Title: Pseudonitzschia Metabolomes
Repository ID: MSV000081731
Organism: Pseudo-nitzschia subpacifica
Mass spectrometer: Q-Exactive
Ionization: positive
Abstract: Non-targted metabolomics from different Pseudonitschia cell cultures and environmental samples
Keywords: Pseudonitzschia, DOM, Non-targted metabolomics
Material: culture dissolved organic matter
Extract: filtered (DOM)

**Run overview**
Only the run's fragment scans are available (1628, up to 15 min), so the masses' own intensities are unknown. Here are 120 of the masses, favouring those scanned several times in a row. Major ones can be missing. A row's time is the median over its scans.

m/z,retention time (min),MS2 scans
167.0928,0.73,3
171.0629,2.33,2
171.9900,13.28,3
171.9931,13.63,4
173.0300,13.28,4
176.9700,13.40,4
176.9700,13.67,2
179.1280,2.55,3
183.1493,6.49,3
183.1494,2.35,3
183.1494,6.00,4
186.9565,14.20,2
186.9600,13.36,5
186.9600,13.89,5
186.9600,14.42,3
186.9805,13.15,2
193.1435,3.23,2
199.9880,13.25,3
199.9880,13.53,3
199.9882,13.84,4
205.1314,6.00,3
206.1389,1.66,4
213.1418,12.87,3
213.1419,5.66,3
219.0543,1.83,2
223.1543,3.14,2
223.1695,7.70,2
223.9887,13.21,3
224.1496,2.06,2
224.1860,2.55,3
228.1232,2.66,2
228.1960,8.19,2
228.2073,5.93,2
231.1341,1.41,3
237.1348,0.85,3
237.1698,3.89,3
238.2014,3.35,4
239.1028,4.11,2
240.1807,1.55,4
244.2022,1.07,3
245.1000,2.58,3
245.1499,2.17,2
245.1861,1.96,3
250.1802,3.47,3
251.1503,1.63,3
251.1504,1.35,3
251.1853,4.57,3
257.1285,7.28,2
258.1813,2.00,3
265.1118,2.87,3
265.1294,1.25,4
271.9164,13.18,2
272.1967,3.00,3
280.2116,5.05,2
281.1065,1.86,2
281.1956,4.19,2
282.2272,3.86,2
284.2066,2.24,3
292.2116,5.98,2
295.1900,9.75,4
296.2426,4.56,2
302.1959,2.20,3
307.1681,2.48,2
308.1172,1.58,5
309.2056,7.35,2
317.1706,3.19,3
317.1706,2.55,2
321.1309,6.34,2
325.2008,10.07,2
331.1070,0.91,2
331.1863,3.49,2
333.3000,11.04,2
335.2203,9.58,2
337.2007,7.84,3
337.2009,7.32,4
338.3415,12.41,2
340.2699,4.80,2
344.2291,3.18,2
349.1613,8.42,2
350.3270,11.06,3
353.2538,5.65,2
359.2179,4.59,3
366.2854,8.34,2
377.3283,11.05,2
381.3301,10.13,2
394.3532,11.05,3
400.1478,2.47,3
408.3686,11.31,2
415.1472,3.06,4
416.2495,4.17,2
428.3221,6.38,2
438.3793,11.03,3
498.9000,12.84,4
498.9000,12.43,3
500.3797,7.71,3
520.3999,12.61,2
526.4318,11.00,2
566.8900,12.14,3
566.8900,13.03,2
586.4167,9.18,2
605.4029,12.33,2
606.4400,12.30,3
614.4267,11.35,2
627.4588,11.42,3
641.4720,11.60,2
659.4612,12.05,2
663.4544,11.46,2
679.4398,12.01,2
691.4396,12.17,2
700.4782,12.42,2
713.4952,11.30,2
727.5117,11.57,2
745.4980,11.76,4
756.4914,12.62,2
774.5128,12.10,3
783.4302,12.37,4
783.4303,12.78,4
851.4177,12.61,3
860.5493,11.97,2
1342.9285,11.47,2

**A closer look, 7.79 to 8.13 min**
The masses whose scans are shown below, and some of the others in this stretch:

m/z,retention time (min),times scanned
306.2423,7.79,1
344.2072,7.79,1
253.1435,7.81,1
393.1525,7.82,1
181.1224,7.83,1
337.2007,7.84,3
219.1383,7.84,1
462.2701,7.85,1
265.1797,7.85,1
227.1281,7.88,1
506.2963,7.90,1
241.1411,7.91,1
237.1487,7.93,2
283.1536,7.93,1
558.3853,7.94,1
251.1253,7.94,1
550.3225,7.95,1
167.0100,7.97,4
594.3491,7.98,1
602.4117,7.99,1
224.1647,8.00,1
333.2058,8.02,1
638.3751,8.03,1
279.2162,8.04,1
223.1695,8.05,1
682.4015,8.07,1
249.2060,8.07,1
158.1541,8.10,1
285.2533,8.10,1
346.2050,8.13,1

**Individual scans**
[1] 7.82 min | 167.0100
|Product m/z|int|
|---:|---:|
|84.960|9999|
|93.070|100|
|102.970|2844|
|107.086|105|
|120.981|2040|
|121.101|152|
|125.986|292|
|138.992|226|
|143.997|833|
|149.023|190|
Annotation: Reads as calcium adduct ion (CaC3H8N2O2Na+).

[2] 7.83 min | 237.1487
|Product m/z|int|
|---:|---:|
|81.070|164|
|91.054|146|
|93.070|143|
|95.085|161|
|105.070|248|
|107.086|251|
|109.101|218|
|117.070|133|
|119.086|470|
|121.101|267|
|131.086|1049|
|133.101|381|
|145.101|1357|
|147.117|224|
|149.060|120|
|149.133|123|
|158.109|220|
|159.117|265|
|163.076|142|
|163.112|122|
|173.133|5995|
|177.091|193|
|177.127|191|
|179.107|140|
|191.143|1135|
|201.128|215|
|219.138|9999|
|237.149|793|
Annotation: Ion C14H21O3+, likely [M+H]+ of C14H20O3; structure open.
Peaks: m/z 119.086 C9H11+; m/z 131.086 C10H11+; m/z 145.101 C11H13+ (C3H8O3 lost); m/z 173.133 C13H17+ (CH2O2 + H2O lost); m/z 191.143 C13H19O+ (CH2O2 lost); m/z 219.138 C14H19O2+ (H2O lost); m/z 237.149 C14H21O3+ precursor

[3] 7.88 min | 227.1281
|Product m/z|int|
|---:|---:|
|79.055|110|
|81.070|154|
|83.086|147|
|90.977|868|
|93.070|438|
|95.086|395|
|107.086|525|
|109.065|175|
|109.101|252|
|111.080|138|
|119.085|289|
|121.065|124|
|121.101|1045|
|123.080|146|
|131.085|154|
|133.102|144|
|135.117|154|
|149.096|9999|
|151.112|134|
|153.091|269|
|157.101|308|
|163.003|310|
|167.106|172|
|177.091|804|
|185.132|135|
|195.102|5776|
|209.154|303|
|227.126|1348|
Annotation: Ion C12H19O4+, likely [M+H]+ of C12H18O4; structure open.
Peaks: m/z 93.070 C7H9+; m/z 107.086 C8H11+; m/z 121.101 C9H13+; m/z 149.096 C10H13O+ (C2H6O3 lost); m/z 177.091 C11H13O2+; m/z 195.102 C11H15O3+ (CH4O lost); m/z 227.126 C12H19O4+ precursor

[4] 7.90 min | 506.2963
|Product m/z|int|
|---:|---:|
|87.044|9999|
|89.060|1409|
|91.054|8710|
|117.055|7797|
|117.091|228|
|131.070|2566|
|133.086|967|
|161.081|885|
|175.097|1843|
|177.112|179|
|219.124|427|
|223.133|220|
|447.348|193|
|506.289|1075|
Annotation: Tentatively COC(=O)COCCOCCOCCOCCOCCOCCOCCOCc1ccccc1 or a related isomer (C24H40O10, [M+NH4]+).
Peaks: m/z 87.044 C4H7O2+; m/z 89.060 C4H9O2+; m/z 91.054 C7H7+; m/z 117.055 C5H9O3+; m/z 131.070 C6H11O3+; m/z 133.086 C6H13O3+; m/z 161.081 C7H13O4+; m/z 175.097 C8H15O4+; m/z 219.124 C10H19O5+
Structure candidates for C24H40O10 [M+NH4]+, most likely first: 22% COC(=O)COCCOCCOCCOCCOCCOCCOCCOCc1ccccc1; 14% O=C(CCOCCOCCOCCOCCOCCOCCOCCO)OCc1ccccc1; 12% O=C(O)CCOCCOCCOCCOCCOCCOCCOCCOCc1ccccc1; 52% none of these

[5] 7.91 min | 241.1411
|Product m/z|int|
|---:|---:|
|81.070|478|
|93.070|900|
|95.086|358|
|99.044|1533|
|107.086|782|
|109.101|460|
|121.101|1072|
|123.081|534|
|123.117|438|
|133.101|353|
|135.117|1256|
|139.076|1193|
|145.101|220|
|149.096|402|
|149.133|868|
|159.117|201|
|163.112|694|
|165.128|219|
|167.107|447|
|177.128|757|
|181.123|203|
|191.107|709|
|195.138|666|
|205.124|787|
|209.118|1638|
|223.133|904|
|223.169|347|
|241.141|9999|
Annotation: Tentative composition C11H22NaO4+. This ion alone may not settle the call.
Peaks: m/z 81.070 C6H9+; m/z 93.070 C7H9+; m/z 95.086 C7H11+; m/z 99.044 C5H7O2+; m/z 107.086 C8H11+; m/z 109.101 C8H13+; m/z 121.101 C9H13+; m/z 123.081 C8H11O+; m/z 123.117 C9H15+; m/z 133.101 C10H13+; m/z 135.117 C10H15+; m/z 139.076 C8H11O2+; m/z 145.101 C11H13+; m/z 149.096 C10H13O+; m/z 149.133 C11H17+; m/z 163.112 C11H15O+; m/z 165.128 C11H17O+; m/z 167.107 C10H15O2+; m/z 181.123 C11H17O2+; m/z 241.141 C11H22NaO4+ precursor

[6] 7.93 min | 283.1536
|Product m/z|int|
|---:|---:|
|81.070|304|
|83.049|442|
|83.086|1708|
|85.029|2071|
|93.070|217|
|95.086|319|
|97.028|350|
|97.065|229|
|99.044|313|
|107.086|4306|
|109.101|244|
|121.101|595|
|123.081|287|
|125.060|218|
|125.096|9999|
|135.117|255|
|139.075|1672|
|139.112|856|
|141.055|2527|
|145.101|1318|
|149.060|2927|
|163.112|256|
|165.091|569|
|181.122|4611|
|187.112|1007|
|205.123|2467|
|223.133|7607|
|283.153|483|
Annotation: Composition C15H23O5+; not identified further.
Peaks: m/z 83.049 C5H7O+; m/z 83.086 C6H11+; m/z 85.029 C4H5O2+; m/z 107.086 C8H11+; m/z 121.101 C9H13+; m/z 125.096 C8H13O+; m/z 139.075 C8H11O2+; m/z 139.112 C9H15O+; m/z 141.055 C7H9O3+; m/z 145.101 C11H13+; m/z 149.060 C9H9O2+; m/z 165.091 C10H13O2+; m/z 181.122 C11H17O2+; m/z 187.112 C13H15O+; m/z 205.123 C13H17O2+ (C2H6O3 lost); m/z 223.133 C13H19O3+ (C2H4O2 lost); m/z 283.153 C15H23O5+ precursor

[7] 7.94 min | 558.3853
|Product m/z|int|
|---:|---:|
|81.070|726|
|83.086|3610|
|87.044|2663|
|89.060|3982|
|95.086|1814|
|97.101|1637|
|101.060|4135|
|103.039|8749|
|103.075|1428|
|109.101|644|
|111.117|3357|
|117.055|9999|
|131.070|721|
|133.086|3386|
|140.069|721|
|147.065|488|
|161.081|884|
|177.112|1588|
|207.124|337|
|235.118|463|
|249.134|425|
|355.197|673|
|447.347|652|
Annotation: Tentatively CCCCCCCOCCOCCOCCOCCOCCOCCOCCOCCOCC(=O)OC or a related isomer (C26H52O11, [M+NH4]+). Class: Carboxylic acids and derivatives.
Peaks: m/z 81.070 C6H9+; m/z 83.086 C6H11+; m/z 87.044 C4H7O2+; m/z 89.060 C4H9O2+; m/z 95.086 C7H11+; m/z 97.101 C7H13+; m/z 101.060 C5H9O2+; m/z 103.039 C4H7O3+; m/z 103.075 C5H11O2+; m/z 109.101 C8H13+; m/z 111.117 C8H15+; m/z 117.055 C5H9O3+; m/z 131.070 C6H11O3+; m/z 133.086 C6H13O3+; m/z 147.065 C6H11O4+; m/z 161.081 C7H13O4+; m/z 177.112 C8H17O4+; m/z 235.118 C10H19O6+; m/z 249.134 C11H21O6+; m/z 355.197 C15H31O9+

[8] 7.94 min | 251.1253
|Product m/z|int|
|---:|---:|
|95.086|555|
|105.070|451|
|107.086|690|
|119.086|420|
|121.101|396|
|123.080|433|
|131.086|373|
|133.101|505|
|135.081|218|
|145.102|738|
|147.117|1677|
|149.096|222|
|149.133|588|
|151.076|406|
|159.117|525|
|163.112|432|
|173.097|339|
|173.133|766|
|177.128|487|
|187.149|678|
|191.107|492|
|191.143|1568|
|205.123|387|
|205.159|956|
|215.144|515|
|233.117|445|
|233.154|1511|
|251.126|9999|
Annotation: Ion C12H20NaO4+, likely [M+Na]+ of C12H20O4; structure open.
Peaks: m/z 95.086 C7H11+; m/z 105.070 C8H9+; m/z 107.086 C8H11+; m/z 119.086 C9H11+; m/z 121.101 C9H13+; m/z 123.080 C8H11O+; m/z 131.086 C10H11+; m/z 133.101 C10H13+; m/z 135.081 C9H11O+; m/z 145.102 C11H13+; m/z 147.117 C11H15+; m/z 149.096 C10H13O+; m/z 149.133 C11H17+; m/z 151.076 C9H11O2+; m/z 159.117 C12H15+; m/z 163.112 C11H15O+; m/z 173.097 C12H13O+; m/z 177.128 C12H17O+; m/z 191.107 C12H15O2+; m/z 251.126 C12H20NaO4+ precursor

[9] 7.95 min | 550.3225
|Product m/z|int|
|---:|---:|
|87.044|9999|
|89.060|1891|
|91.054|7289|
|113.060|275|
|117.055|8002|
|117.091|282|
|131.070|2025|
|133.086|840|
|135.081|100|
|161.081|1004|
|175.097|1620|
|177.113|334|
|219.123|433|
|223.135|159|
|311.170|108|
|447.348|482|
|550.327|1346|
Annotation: Tentatively COC(=O)COCCOCCOCCOCCOCCOCCOCCOCCOCc1ccccc1 or a related isomer (C26H44O11, [M+NH4]+).
Peaks: m/z 87.044 C4H7O2+; m/z 89.060 C4H9O2+; m/z 91.054 C7H7+; m/z 117.055 C5H9O3+; m/z 131.070 C6H11O3+; m/z 133.086 C6H13O3+; m/z 161.081 C7H13O4+; m/z 175.097 C8H15O4+; m/z 219.123 C10H19O5+; m/z 550.327 C26H48NO11+ precursor
Structure candidates for C26H44O11 [M+NH4]+, most likely first: 15% COC(=O)COCCOCCOCCOCCOCCOCCOCCOCCOCc1ccccc1; 15% O=C(O)CCOCCOCCOCCOCCOCCOCCOCCOCCOCc1ccccc1; 6% O=C(CCOCCOCCOCCOCCOCCOCCOCCOCCO)OCc1ccccc1; 3% COC(=O)CCOCCOCCOCCOCCOCCOCCOCCOCOCc1ccccc1 (in silico); 61% none of these

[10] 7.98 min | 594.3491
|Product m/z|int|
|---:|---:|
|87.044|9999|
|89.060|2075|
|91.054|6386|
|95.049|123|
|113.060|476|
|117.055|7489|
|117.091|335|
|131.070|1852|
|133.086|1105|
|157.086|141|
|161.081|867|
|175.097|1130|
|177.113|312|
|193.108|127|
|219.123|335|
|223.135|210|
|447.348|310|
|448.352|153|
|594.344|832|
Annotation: Ion C28H52NO12+, likely [M+NH4]+ of C28H48O12; structure open.
Peaks: m/z 87.044 C4H7O2+; m/z 89.060 C4H9O2+; m/z 91.054 C7H7+; m/z 113.060 C6H9O2+; m/z 117.055 C5H9O3+; m/z 131.070 C6H11O3+; m/z 133.086 C6H13O3+; m/z 161.081 C7H13O4+; m/z 175.097 C8H15O4+; m/z 594.344 C28H52NO12+ precursor
Structure candidates for C28H48O12 [M+NH4]+, most likely first: 19% O=C(O)CCOCCOCCOCCOCCOCCOCCOCCOCCOCCOCc1ccccc1; 15% O=C(CCOCCOCCOCCOCCOCCOCCOCCOCCOCCO)OCc1ccccc1; 4% COC(=O)COCCOCCOCCOCCOCCOCCOCCOCCOCCOCc1ccccc1; 3% COC(=O)CCOCCOCCOCCOCCOCCOCCOCCOCC(O)COCc1ccccc1 (in silico); 59% none of these

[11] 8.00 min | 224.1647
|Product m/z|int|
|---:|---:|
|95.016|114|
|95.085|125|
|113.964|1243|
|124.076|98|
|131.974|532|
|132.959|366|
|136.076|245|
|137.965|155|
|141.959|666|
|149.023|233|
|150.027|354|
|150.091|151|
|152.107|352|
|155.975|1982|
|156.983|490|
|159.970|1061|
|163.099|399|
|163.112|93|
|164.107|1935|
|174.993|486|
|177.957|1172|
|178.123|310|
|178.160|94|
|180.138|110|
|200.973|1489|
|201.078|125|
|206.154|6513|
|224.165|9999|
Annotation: Ion C13H22NO2+, likely [M+H]+ of C13H21NO2; structure open. A better scan would help confirm this.
Peaks: m/z 152.107 C9H14NO+ (C4H8O lost); m/z 164.107 C10H14NO+ (C3H8O lost); m/z 178.123 C11H16NO+ (C2H6O lost); m/z 206.154 C13H20NO+ (H2O lost); m/z 224.165 C13H22NO2+ precursor
Structure candidates for C13H21NO2 [M+H]+, most likely first: 19% CC(C)C=C1CC(C)(O)C2CCCN2C1=O; 81% none of these

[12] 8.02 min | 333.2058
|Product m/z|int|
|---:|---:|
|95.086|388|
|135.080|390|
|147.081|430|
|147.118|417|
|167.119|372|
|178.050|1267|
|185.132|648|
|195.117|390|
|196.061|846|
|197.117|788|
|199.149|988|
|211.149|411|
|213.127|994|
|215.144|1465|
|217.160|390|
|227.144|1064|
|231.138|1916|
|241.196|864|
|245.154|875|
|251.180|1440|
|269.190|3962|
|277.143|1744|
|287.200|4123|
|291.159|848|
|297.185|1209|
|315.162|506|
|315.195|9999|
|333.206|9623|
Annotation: Composition C20H29O4+; not identified further.
Peaks: m/z 147.081 C10H11O+; m/z 147.118 C11H15+; m/z 185.132 C14H17+; m/z 197.117 C11H17O3+; m/z 199.149 C15H19+; m/z 211.149 C16H19+; m/z 213.127 C15H17O+; m/z 215.144 C15H19O+; m/z 227.144 C16H19O+; m/z 231.138 C15H19O2+; m/z 241.196 C18H25+ (C2H4O4 lost); m/z 245.154 C16H21O2+ (C4H8O2 lost); m/z 251.180 C19H23+; m/z 269.190 C19H25O+ (CH2O2 + H2O lost); m/z 287.200 C19H27O2+ (CH2O2 lost); m/z 291.159 C17H23O4+ (C3H6 lost); m/z 297.185 C20H25O2+ (2 H2O lost); m/z 315.195 C20H27O3+ (H2O lost); m/z 333.206 C20H29O4+ precursor

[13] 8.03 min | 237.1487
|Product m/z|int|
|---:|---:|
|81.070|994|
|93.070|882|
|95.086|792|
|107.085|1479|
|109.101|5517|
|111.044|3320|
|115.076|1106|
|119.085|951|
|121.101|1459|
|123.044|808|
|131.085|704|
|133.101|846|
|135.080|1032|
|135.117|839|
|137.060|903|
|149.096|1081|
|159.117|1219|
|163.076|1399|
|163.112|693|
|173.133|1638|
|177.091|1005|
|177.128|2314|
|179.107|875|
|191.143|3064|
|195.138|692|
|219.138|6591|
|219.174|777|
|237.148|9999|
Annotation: Composition C14H21O3+; not identified further.
Peaks: m/z 81.070 C6H9+; m/z 93.070 C7H9+; m/z 95.086 C7H11+; m/z 107.085 C8H11+; m/z 109.101 C8H13+; m/z 111.044 C6H7O2+; m/z 115.076 C6H11O2+; m/z 119.085 C9H11+; m/z 121.101 C9H13+; m/z 123.044 C7H7O2+; m/z 131.085 C10H11+; m/z 133.101 C10H13+; m/z 135.080 C9H11O+; m/z 135.117 C10H15+; m/z 137.060 C8H9O2+; m/z 149.096 C10H13O+ (C4H8O2 lost); m/z 159.117 C12H15+ (C2H6O3 lost); m/z 163.076 C10H11O2+ (C4H10O lost); m/z 163.112 C11H15O+ (C3H6O2 lost); m/z 173.133 C13H17+ (CH2O2 + H2O lost); m/z 177.091 C11H13O2+ (C3H8O lost); m/z 177.128 C12H17O+ (C2H4O2 lost); m/z 179.107 C11H15O2+ (C3H6O lost); m/z 191.143 C13H19O+ (CH2O2 lost); m/z 195.138 C12H19O2+ (C2H2O lost); m/z 219.138 C14H19O2+ (H2O lost); m/z 237.148 C14H21O3+ precursor

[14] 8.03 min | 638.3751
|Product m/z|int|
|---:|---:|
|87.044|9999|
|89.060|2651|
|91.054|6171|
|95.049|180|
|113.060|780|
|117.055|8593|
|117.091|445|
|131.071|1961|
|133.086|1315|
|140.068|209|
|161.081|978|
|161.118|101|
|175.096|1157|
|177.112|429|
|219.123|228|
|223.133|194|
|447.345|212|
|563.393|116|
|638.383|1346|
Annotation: Ion C30H56NO13+, likely [M+NH4]+ of C30H52O13; structure open.
Peaks: m/z 87.044 C4H7O2+; m/z 89.060 C4H9O2+; m/z 91.054 C7H7+; m/z 113.060 C6H9O2+; m/z 117.055 C5H9O3+; m/z 117.091 C6H13O2+; m/z 131.071 C6H11O3+; m/z 133.086 C6H13O3+; m/z 161.081 C7H13O4+; m/z 175.096 C8H15O4+; m/z 177.112 C8H17O4+; m/z 638.383 C30H56NO13+ precursor
Structure candidates for C30H52O13 [M+NH4]+, most likely first: 20% O=C(O)CCOCCOCCOCCOCCOCCOCCOCCOCCOCCOCCOCc1ccccc1; 17% COC(=O)COCCOCCOCCOCCOCCOCCOCCOCCOCCOCCOCc1ccccc1; 9% O=C(CCOCCOCCOCCOCCOCCOCCOCCOCCOCCOCCO)OCc1ccccc1; 3% COC(=O)CCOCCOCCOCCOCCOCCOCCOCCOCCOCCOCCOc1ccccc1; 51% none of these

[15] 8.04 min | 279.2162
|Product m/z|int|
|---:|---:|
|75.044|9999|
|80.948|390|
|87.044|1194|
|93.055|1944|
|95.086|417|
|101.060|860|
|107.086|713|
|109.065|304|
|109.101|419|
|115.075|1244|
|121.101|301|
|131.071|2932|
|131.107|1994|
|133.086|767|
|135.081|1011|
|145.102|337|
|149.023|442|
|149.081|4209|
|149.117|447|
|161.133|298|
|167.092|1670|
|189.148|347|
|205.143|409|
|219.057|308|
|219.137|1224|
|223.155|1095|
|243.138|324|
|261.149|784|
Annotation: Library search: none. Ranked ion formulas (unconfirmed): C14H31O5+ 0.55. If right, neutral C14H30O5, [M+H]+. Under C14H31O5+: fragment formulas: 223.155 C10H23O5+, 205.143 C10H21O4+, 167.092 C6H15O5+, 149.117 C7H17O3+, 149.081 C6H13O4+, 135.081 C9H11O+, 133.086 C6H13O3+, 131.107 C7H15O2+, 131.071 C6H11O3+, 115.075 C6H11O2+, 109.101 C8H13+, 107.086 C8H11+, 101.060 C5H9O2+, 95.086 C7H11+, 93.055 C3H9O3+, 87.044 C4H7O2+, 75.044 C3H7O2+. Losses from the precursor: C4H8 to 223.155.

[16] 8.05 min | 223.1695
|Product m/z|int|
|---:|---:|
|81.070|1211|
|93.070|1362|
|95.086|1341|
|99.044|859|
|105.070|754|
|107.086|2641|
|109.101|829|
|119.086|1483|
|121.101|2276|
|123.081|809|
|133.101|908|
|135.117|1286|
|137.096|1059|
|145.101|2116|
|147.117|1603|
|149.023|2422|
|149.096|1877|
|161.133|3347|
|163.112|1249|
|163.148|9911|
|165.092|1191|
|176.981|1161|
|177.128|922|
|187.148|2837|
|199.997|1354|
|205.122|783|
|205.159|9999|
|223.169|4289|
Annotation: Composition C14H23O2+; not identified further.
Peaks: m/z 81.070 C6H9+; m/z 93.070 C7H9+; m/z 95.086 C7H11+; m/z 99.044 C5H7O2+; m/z 105.070 C8H9+; m/z 107.086 C8H11+; m/z 109.101 C8H13+; m/z 119.086 C9H11+; m/z 121.101 C9H13+; m/z 123.081 C8H11O+; m/z 133.101 C10H13+ (C4H10O2 lost); m/z 135.117 C10H15+ (C4H8O2 lost); m/z 137.096 C9H13O+ (C5H10O lost); m/z 145.101 C11H13+; m/z 147.117 C11H15+ (C3H8O2 lost); m/z 149.096 C10H13O+ (C4H10O lost); m/z 161.133 C12H17+ (C2H6O2 lost); m/z 163.112 C11H15O+ (C3H8O lost); m/z 163.148 C12H19+ (C2H4O2 lost); m/z 165.092 C10H13O2+ (C4H10 lost); m/z 177.128 C12H17O+ (C2H6O lost); m/z 187.148 C14H19+ (2 H2O lost); m/z 205.159 C14H21O+ (H2O lost); m/z 223.169 C14H23O2+ precursor

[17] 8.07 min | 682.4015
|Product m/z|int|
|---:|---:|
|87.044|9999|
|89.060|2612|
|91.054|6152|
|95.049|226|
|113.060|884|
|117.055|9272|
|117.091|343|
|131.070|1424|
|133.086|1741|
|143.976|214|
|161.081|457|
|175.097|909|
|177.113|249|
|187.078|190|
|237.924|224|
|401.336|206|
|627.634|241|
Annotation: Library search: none. Ranked ion formulas (unconfirmed): C32H60NO14+ 0.83. If right, neutral C32H56O14, [M+NH4]+. Under C32H60NO14+: peaks explained: 175.097 C8H15O4+, 161.081 C7H13O4+, 133.086 C6H13O3+, 131.070 C6H11O3+, 117.055 C5H9O3+, 113.060 C6H9O2+, 91.054 C7H7+, 89.060 C4H9O2+, 87.044 C4H7O2+.

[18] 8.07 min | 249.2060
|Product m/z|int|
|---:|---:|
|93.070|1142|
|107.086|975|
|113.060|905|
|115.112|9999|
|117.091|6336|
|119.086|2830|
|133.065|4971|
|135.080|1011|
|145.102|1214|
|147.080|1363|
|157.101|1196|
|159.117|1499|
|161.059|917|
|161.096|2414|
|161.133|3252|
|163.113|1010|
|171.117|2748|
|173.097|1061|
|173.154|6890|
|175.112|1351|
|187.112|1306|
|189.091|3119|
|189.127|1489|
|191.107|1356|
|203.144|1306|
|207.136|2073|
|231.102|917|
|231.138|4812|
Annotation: Ion C13H29O4+, likely [M+H]+ of C13H28O4; structure open.

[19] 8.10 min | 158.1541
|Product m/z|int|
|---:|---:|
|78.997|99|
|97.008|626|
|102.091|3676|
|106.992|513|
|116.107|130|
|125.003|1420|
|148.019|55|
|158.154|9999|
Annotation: Ion C9H20NO+, likely [M+H]+ of C9H19NO; structure open.
Peaks: m/z 102.091 C5H12NO+ (C4H8 lost); m/z 158.154 C9H20NO+ precursor

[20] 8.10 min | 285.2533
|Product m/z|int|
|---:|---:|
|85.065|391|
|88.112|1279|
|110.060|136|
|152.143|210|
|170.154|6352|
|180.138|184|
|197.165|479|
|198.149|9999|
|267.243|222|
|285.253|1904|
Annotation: [M+H]+ of C16H32N2O2; best candidate, uncertain: N,N'-dipentylhexanediamide, CCCCCNC(=O)CCCCC(=O)NCCCCC. Class: Fatty Acyls.
Peaks: m/z 88.112 C5H14N+; m/z 170.154 C10H20NO+; m/z 197.165 C11H21N2O+ (C5H12O lost); m/z 198.149 C11H20NO2+ (C5H13N lost); m/z 285.253 C16H33N2O2+ precursor
Structure candidates for C16H32N2O2 [M+H]+, most likely first: 59% N,N'-dipentylhexanediamide, CCCCCNC(=O)CCCCC(=O)NCCCCC; 6% N,N'-bis(3-methylbutyl)hexanediamide, CC(C)CCNC(=O)CCCCC(=O)NCCC(C)C; 35% none of these

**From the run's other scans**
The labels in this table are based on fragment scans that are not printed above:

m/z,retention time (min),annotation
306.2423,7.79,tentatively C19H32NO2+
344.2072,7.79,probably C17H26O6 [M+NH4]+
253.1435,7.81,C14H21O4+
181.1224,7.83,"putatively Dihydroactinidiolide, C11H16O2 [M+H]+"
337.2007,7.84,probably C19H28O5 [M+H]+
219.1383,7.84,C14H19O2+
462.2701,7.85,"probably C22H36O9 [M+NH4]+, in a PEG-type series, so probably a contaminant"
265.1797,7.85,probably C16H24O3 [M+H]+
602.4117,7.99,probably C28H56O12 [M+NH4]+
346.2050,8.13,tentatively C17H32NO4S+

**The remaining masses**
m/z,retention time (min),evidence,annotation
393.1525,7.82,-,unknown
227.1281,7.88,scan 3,probably C12H18O4 [M+H]+
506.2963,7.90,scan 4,"tentatively COC(=O)COCCOCCOCCOCCOCCOCCOCCOCc1ccccc1 or an isomer, C24H40O10 [M+NH4]+, usually a lab contaminant"
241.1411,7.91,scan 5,tentatively C11H22NaO4+
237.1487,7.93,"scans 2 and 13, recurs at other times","probably C14H20O3 [M+H]+ (perhaps background, or a peak's tail)"
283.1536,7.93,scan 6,C15H23O5+
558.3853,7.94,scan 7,"tentatively CCCCCCCOCCOCCOCCOCCOCCOCCOCCOCCOCC(=O)OC or an isomer, C26H52O11 [M+NH4]+, usually a lab contaminant"
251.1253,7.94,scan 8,probably C12H20O4 [M+Na]+
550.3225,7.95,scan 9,"tentatively COC(=O)COCCOCCOCCOCCOCCOCCOCCOCCOCc1ccccc1 or an isomer, C26H44O11 [M+NH4]+, usually a lab contaminant"
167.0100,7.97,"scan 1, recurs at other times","probably a calcium adduct ion (perhaps background, or a peak's tail)"
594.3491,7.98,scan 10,"probably C28H48O12 [M+NH4]+, in a PEG-type series, so probably a contaminant"
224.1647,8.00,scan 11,probably C13H21NO2 [M+H]+
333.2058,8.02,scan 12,C20H29O4+
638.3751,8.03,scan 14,"probably C30H52O13 [M+NH4]+, in a PEG-type series, so probably a contaminant"
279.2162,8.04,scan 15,unknown
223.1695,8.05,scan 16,C14H23O2+
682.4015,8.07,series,"probably an ethoxylated polymer, one of a series with steps of C2H4O"
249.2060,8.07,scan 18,probably C13H28O4 [M+H]+
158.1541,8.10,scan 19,probably C9H19NO [M+H]+
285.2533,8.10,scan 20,"tentatively N,N'-dipentylhexanediamide, C16H32N2O2 [M+H]+, usually a lab contaminant"